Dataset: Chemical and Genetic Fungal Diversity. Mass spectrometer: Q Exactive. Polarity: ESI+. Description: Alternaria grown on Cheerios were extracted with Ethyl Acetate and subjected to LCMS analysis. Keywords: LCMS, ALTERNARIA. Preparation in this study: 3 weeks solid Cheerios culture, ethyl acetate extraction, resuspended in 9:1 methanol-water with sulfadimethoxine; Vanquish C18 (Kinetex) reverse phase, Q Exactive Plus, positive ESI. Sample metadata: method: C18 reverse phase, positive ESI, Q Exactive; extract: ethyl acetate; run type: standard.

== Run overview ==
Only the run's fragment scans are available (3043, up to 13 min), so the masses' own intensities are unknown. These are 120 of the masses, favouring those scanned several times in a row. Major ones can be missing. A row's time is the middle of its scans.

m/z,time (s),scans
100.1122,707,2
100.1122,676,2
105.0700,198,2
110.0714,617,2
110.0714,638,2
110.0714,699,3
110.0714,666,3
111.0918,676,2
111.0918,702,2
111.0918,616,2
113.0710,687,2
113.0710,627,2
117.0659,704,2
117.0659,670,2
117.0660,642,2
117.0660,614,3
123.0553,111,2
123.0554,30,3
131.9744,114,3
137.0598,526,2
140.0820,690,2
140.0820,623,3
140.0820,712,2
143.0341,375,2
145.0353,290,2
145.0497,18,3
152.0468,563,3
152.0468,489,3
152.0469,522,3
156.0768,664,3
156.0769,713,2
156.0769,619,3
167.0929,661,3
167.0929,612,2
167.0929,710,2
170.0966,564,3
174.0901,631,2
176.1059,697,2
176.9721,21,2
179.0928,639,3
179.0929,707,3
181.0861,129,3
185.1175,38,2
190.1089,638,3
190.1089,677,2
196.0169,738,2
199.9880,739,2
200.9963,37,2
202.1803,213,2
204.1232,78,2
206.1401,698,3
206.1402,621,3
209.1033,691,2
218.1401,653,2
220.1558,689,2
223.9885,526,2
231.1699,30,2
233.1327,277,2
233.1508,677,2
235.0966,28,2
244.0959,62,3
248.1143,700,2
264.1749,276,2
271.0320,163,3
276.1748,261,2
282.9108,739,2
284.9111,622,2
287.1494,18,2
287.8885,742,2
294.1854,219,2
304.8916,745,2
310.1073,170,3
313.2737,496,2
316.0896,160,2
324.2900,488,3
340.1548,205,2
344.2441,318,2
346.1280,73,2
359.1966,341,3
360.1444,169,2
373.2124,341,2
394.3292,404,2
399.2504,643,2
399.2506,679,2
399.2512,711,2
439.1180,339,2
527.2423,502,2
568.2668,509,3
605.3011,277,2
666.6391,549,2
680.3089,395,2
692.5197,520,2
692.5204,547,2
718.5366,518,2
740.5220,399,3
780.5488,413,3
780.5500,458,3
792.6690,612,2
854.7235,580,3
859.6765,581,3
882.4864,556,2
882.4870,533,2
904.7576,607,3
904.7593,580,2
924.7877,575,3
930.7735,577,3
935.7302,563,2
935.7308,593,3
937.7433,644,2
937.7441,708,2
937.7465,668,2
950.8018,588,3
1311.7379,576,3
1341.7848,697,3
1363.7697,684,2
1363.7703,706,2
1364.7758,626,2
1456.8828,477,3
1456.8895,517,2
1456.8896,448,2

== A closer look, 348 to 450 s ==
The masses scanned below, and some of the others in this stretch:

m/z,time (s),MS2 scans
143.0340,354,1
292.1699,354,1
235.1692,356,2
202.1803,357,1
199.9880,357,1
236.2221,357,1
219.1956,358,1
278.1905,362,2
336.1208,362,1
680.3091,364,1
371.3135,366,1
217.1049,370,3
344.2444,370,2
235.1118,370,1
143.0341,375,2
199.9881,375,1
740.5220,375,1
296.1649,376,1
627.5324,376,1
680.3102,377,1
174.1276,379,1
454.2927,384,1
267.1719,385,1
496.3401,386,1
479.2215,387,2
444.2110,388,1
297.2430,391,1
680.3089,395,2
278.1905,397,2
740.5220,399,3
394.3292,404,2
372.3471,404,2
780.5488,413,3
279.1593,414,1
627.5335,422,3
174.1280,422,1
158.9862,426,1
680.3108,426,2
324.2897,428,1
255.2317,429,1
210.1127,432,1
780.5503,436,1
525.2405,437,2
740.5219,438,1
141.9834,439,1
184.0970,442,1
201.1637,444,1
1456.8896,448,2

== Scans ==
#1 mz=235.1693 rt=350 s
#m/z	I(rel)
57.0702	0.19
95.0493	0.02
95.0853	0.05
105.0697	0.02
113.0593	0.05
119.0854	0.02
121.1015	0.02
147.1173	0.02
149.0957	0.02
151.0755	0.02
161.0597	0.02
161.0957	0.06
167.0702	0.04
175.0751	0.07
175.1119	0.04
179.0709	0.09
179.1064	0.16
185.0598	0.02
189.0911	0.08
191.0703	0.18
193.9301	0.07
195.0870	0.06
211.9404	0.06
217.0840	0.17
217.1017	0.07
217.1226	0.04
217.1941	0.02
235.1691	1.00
Tentative composition C15H23O2+.

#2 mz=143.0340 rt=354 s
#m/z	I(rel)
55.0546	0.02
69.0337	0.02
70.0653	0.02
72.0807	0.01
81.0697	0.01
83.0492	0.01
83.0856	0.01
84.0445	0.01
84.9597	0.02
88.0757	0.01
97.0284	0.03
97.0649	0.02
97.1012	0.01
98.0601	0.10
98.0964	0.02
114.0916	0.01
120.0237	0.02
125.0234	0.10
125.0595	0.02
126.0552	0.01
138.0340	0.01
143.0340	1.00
Losses from the precursor: H2O to 125.0234, CH2O2 to 97.0284, C2H2O3 to 69.0337. By mass alone: 125.0234 C6H5O3+, 97.0284 C5H5O2+, 83.0492 C5H7O+, 69.0337 C4H5O+, 55.0546 C4H7+. No formula scored well. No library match.

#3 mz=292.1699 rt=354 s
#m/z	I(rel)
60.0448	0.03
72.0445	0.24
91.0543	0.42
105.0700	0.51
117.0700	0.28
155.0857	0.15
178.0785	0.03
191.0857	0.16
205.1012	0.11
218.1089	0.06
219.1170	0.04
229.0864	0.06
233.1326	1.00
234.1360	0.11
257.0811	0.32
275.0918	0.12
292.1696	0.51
Likely formula C20H21NO ([M+H]+, ion C20H22NO+). Confidence 0.96. Likely class: Dibenzocycloheptenes.
Peak assignments:
  292.1696 C20H22NO+ precursor
  233.1326 C18H17+ (C2H5NO lost)
  219.1170 C17H15+ (C3H7NO lost)
  205.1012 C16H13+ (C4H9NO lost)
  191.0857 C15H11+
  155.0857 C12H11+
  117.0700 C9H9+
  105.0700 C8H9+
  91.0543 C7H7+
  72.0445 C3H6NO+
Possible structures for C20H21NO [M+H]+ (probability):
  CN(C=O)CCC=C1c2ccccc2CCc2ccccc21 28%
  CC(=O)NCCC=C1c2ccccc2CCc2ccccc21 (in silico) 5%
  none of these 67%

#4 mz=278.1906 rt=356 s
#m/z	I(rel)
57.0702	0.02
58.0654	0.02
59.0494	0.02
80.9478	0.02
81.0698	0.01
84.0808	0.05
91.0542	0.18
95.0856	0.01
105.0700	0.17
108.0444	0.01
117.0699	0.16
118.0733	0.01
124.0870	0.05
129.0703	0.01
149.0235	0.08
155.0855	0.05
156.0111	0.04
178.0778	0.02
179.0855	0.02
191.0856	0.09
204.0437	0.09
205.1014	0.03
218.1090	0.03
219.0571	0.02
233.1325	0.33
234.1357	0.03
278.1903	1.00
Ion formula C20H24N+; adduct and structure open. Confidence 1.00. Likely class: Dibenzocycloheptenes.
Peak assignments:
  278.1903 C20H24N+ precursor
  233.1325 C18H17+ (C2H7N lost)
  218.1090 C17H14+•
  205.1014 C16H13+ (C4H11N lost)
  191.0856 C15H11+ (C5H13N lost)
  179.0855 C14H11+ (C6H13N lost)
  155.0855 C12H11+
  117.0699 C9H9+
  105.0700 C8H9+
  91.0542 C7H7+
  84.0808 C5H10N+
  58.0654 C3H8N+
  57.0702 C4H9+

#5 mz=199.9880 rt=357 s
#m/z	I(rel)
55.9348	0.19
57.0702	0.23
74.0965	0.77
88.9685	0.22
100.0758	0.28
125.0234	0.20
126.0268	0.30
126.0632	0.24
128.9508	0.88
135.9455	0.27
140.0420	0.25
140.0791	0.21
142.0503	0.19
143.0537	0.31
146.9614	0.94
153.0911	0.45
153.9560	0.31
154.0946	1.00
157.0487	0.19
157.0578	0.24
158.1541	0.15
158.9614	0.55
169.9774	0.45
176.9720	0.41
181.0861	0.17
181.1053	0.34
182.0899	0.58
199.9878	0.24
Losses from the precursor: CH2O to 169.9774. By mass alone: 125.0234 C6H5O3+. No formula scored well. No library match.

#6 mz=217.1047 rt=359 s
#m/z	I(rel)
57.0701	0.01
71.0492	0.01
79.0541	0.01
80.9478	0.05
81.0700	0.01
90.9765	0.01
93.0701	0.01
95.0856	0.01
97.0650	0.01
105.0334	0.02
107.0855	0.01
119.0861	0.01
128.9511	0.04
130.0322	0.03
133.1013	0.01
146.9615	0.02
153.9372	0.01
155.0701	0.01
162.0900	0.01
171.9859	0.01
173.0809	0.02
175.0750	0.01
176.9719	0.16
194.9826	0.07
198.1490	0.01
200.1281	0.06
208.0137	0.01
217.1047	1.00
Tentative composition C8H18NaO5+. This spectrum alone may not be enough to confirm it.

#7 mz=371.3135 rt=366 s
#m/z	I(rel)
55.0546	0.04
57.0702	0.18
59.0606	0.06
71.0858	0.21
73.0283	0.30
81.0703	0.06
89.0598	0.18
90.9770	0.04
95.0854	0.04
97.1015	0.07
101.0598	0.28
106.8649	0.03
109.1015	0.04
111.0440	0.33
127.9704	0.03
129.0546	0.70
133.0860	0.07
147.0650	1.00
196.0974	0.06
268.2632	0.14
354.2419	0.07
By mass alone: 133.0860 C6H13O3+, 129.0546 C6H9O3+, 111.0440 C6H7O2+, 101.0598 C5H9O2+, 97.1015 C7H13+, 89.0598 C4H9O2+, 81.0703 C6H9+, 73.0283 C3H5O2+, 71.0858 C5H11+, 59.0606 C2H7N2+, 57.0702 C4H9+. No formula scored well. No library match.

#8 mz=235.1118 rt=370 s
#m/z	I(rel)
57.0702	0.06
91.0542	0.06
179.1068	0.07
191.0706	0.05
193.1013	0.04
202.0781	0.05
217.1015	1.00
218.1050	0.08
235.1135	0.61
Losses from the precursor: H2O to 217.1015. Ranked ion formulas (unconfirmed): C17H15O+, score 0.97. If C17H15O+: assigned product ions: 217.1015 C17H13+, 193.1013 C15H13+, 91.0542 C7H7+. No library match.

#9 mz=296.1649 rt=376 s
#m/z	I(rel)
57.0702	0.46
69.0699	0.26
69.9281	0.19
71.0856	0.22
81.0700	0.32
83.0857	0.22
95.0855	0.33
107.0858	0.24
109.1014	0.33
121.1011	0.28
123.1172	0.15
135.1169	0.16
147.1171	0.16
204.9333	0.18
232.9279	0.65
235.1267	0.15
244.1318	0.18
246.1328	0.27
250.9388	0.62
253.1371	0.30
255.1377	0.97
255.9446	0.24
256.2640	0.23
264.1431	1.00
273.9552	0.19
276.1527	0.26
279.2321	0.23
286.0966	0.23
By mass alone: 147.1171 C11H15+, 135.1169 C10H15+, 123.1172 C9H15+, 121.1011 C9H13+, 109.1014 C8H13+, 107.0858 C8H11+, 95.0855 C7H11+, 83.0857 C6H11+, 81.0700 C6H9+, 71.0856 C5H11+, 69.0699 C5H9+, 57.0702 C4H9+. No formula scored well. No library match.

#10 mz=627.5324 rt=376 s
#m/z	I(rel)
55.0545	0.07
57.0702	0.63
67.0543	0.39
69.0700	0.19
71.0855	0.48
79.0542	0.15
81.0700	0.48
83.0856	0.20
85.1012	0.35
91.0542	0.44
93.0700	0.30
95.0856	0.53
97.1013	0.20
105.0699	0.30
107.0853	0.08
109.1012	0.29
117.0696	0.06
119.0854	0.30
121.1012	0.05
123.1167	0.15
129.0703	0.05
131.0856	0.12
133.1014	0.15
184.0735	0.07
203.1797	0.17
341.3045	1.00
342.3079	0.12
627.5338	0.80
Tentative composition C41H71O4+. Confidence 0.51.
Peak assignments:
  627.5338 C41H71O4+ precursor
  341.3045 C21H41O3+
  203.1797 C15H23+
  133.1014 C10H13+
  131.0856 C10H11+
  129.0703 C10H9+
  123.1167 C9H15+
  121.1012 C9H13+
  119.0854 C9H11+
  117.0696 C9H9+
  109.1012 C8H13+
  107.0853 C8H11+
  105.0699 C8H9+
  97.1013 C7H13+
  95.0856 C7H11+
  93.0700 C7H9+
  91.0542 C7H7+
  85.1012 C6H13+
  83.0856 C6H11+
  81.0700 C6H9+
  79.0542 C6H7+
  71.0855 C5H11+
  69.0700 C5H9+
  67.0543 C5H7+
  57.0702 C4H9+
  55.0545 C4H7+

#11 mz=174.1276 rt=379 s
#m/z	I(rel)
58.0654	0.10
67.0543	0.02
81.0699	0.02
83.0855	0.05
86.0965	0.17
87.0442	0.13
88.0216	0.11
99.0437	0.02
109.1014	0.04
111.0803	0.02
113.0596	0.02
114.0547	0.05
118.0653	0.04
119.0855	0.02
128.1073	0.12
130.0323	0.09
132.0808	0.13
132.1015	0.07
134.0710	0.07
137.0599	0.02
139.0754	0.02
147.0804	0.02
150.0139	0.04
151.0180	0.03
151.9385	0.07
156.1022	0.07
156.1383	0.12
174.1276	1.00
Tentative composition C12H16N+.

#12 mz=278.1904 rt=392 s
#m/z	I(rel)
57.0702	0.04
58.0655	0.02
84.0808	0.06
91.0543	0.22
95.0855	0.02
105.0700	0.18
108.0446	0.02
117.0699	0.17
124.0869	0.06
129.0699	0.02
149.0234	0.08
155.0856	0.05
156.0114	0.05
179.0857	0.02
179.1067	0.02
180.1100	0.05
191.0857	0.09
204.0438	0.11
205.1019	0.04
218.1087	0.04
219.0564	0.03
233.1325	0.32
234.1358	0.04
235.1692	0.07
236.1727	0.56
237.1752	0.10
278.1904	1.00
Ion formula C20H24N+; adduct and structure open. Confidence 1.00. Likely class: Dibenzocycloheptenes.
Peak assignments:
  278.1904 C20H24N+ precursor
  233.1325 C18H17+ (C2H7N lost)
  205.1019 C16H13+ (C4H11N lost)
  191.0857 C15H11+ (C5H13N lost)
  155.0856 C12H11+
  117.0699 C9H9+
  105.0700 C8H9+
  91.0543 C7H7+
  84.0808 C5H10N+
  58.0655 C3H8N+
  57.0702 C4H9+

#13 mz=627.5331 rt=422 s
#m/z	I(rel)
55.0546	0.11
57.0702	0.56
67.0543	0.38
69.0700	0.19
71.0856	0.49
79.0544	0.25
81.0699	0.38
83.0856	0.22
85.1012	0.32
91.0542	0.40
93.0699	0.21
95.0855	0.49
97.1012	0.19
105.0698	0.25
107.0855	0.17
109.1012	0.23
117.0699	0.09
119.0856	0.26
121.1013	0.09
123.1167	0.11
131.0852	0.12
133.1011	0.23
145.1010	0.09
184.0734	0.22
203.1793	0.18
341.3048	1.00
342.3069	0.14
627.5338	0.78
Tentative composition C41H71O4+. Confidence 0.51.
Peak assignments:
  627.5338 C41H71O4+ precursor
  341.3048 C21H41O3+
  203.1793 C15H23+
  145.1010 C11H13+
  133.1011 C10H13+
  131.0852 C10H11+
  123.1167 C9H15+
  121.1013 C9H13+
  119.0856 C9H11+
  117.0699 C9H9+
  109.1012 C8H13+
  107.0855 C8H11+
  105.0698 C8H9+
  97.1012 C7H13+
  95.0855 C7H11+
  93.0699 C7H9+
  91.0542 C7H7+
  85.1012 C6H13+
  83.0856 C6H11+
  81.0699 C6H9+
  79.0544 C6H7+
  71.0856 C5H11+
  69.0700 C5H9+
  67.0543 C5H7+
  57.0702 C4H9+
  55.0546 C4H7+

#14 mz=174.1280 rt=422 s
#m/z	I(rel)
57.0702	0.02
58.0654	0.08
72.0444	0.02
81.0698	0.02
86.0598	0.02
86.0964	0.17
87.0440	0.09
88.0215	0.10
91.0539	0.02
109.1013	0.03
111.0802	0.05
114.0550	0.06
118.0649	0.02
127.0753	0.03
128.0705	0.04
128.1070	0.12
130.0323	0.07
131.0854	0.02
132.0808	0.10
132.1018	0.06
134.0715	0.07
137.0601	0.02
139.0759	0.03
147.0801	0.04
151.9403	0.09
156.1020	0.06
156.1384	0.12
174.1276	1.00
Tentative composition C12H16N+.

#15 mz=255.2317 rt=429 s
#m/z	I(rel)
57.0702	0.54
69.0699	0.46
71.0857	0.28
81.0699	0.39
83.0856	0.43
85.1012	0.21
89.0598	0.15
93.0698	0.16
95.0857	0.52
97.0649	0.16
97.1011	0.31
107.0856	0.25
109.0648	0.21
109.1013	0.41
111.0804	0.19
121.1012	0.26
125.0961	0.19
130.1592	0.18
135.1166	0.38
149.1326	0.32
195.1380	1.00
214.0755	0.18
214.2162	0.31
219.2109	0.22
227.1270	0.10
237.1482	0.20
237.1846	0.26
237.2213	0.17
Ion formula C16H31O2+; adduct and structure open. Confidence 1.00. Likely class: Fatty Acyls.
Peak assignments:
  237.2213 C16H29O+ (H2O lost)
  219.2109 C16H27+ (2 H2O lost)
  135.1166 C10H15+
  125.0961 C8H13O+
  121.1012 C9H13+
  111.0804 C7H11O+
  109.1013 C8H13+
  109.0648 C7H9O+
  107.0856 C8H11+
  97.1011 C7H13+
  97.0649 C6H9O+
  95.0857 C7H11+
  93.0698 C7H9+
  85.1012 C6H13+
  83.0856 C6H11+
  81.0699 C6H9+
  71.0857 C5H11+
  69.0699 C5H9+
  57.0702 C4H9+

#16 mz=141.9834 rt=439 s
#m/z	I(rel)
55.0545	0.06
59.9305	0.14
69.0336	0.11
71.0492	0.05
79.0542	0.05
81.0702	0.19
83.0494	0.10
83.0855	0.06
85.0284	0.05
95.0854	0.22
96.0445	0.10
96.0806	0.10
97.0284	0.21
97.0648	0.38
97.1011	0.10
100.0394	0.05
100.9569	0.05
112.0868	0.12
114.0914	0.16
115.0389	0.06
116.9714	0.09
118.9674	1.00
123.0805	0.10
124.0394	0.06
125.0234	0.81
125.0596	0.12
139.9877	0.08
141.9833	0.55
No formula scored well. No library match.

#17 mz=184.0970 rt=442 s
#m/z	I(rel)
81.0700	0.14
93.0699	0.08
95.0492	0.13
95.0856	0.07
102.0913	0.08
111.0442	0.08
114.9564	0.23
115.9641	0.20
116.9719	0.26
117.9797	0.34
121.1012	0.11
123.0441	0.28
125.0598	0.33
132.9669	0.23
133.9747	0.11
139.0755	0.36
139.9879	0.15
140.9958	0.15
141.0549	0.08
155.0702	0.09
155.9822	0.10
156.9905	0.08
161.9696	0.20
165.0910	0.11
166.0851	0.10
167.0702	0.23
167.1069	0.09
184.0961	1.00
Ion formula C9H14NO3+; adduct and structure open.

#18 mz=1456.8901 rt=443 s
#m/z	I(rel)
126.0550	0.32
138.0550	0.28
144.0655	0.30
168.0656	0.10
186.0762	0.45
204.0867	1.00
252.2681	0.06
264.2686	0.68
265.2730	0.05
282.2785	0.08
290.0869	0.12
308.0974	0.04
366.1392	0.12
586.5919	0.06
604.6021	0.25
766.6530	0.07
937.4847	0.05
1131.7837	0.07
[M+H]+ of C71H129N3O27; a weak lead is CCCCCCCCCCCCCC=CC(O)C(COC1OC(CO)C(OC2OC(CO)C(OC3OC(CO)C(O)C(O)C3NC(C)=O)C(OC3(C(=O)O)CC(O)C(NC(=O)CO)C(C(O)C(O)CO)O3)C2O)C(O)C1O)NC(=O)CCCCCCCCCCCCCCCCCCCCC or something close to it. Confidence 0.52. Likely class: Sphingolipids.
Peak assignments:
  366.1392 C14H24NO10+
  308.0974 C11H18NO9+
  290.0869 C11H16NO8+
  282.2785 C18H36NO+
  264.2686 C18H34N+
  252.2681 C17H34N+
  204.0867 C8H14NO5+
  186.0762 C8H12NO4+
  168.0656 C8H10NO3+
  144.0655 C6H10NO3+
  138.0550 C7H8NO2+
  126.0550 C6H8NO2+
Possible structures for C71H129N3O27 [M+H]+ (probability):
  CCCCCCCCCCCCCC=CC(O)C(COC1OC(CO)C(OC2OC(CO)C(OC3OC(CO)C(O)C(O)C3NC(C)=O)C(OC3(C(=O)O)CC(O)C(NC(=O)CO)C(C(O)C(O)CO)O3)C2O)C(O)C1O)NC(=O)CCCCCCCCCCCCCCCCCCCCC 46%
  none of these 54%

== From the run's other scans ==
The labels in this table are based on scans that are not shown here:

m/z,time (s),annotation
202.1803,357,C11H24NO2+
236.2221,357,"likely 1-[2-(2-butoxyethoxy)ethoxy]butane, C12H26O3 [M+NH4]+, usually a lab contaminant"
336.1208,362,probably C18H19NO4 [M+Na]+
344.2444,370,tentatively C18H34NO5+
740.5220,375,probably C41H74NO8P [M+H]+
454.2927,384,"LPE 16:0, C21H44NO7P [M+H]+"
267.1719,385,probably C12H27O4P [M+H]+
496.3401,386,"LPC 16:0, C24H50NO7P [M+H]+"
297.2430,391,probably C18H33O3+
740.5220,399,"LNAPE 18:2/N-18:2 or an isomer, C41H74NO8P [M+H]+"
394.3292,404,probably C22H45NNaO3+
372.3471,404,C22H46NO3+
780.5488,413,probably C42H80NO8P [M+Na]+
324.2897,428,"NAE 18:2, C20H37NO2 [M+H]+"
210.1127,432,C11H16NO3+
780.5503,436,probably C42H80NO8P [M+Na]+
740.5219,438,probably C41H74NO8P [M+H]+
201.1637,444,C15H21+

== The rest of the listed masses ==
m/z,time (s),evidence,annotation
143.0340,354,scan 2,unlabelled
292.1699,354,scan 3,probably C20H21NO [M+H]+
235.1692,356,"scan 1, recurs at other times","tentatively C15H23O2+ (perhaps background, or a peak's tail)"
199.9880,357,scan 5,unlabelled
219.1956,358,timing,"probably [M+H]+ of the molecule that gives 236.2221 (likely 1-[2-(2-butoxyethoxy)ethoxy]butane), usually a lab contaminant"
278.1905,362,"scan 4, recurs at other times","C20H24N+ (perhaps background, or a peak's tail)"
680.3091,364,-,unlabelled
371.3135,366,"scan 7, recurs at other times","unlabelled (perhaps background, or a peak's tail)"
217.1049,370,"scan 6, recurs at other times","tentatively C8H18NaO5+ (perhaps background, or a peak's tail)"
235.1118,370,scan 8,unlabelled
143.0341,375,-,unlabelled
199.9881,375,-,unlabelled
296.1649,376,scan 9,unlabelled
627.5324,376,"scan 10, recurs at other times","tentatively C41H71O4+ (perhaps background, or a peak's tail)"
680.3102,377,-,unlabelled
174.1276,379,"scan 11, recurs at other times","tentatively C12H16N+ (perhaps background, or a peak's tail)"
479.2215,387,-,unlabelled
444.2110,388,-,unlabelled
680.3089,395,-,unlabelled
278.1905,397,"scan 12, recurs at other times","C20H24N+ (perhaps background, or a peak's tail)"
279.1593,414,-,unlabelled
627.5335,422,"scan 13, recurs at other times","tentatively C41H71O4+ (perhaps background, or a peak's tail)"
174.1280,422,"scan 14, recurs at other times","tentatively C12H16N+ (perhaps background, or a peak's tail)"
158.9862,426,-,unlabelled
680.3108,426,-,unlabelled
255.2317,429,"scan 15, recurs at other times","C16H31O2+ (perhaps background, or a peak's tail)"
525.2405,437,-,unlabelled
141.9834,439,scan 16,unlabelled
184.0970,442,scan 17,probably C9H14NO3+
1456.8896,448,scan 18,"tentatively CCCCCCCCCCCCCC=CC(O)C(COC1OC(CO)C(OC2OC(CO)C(OC3OC(CO)C(O)C(O)C3NC(C)=O)C(OC3(C(=O)O)CC(O)C(NC(=O)CO)C(C(O)C(O)CO)O3)C2O)C(O)C1O)NC(=O)CCCCCCCCCCCCCCCCCCCCC or an isomer, C71H129N3O27 [M+H]+"

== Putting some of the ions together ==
- At 357 s, 2 masses probably come from one molecule, likely 1-[2-(2-butoxyethoxy)ethoxy]butane (C12H26O3), usually a lab contaminant: 236.2221 [M+NH4]+ and 219.1956 [M+H]+.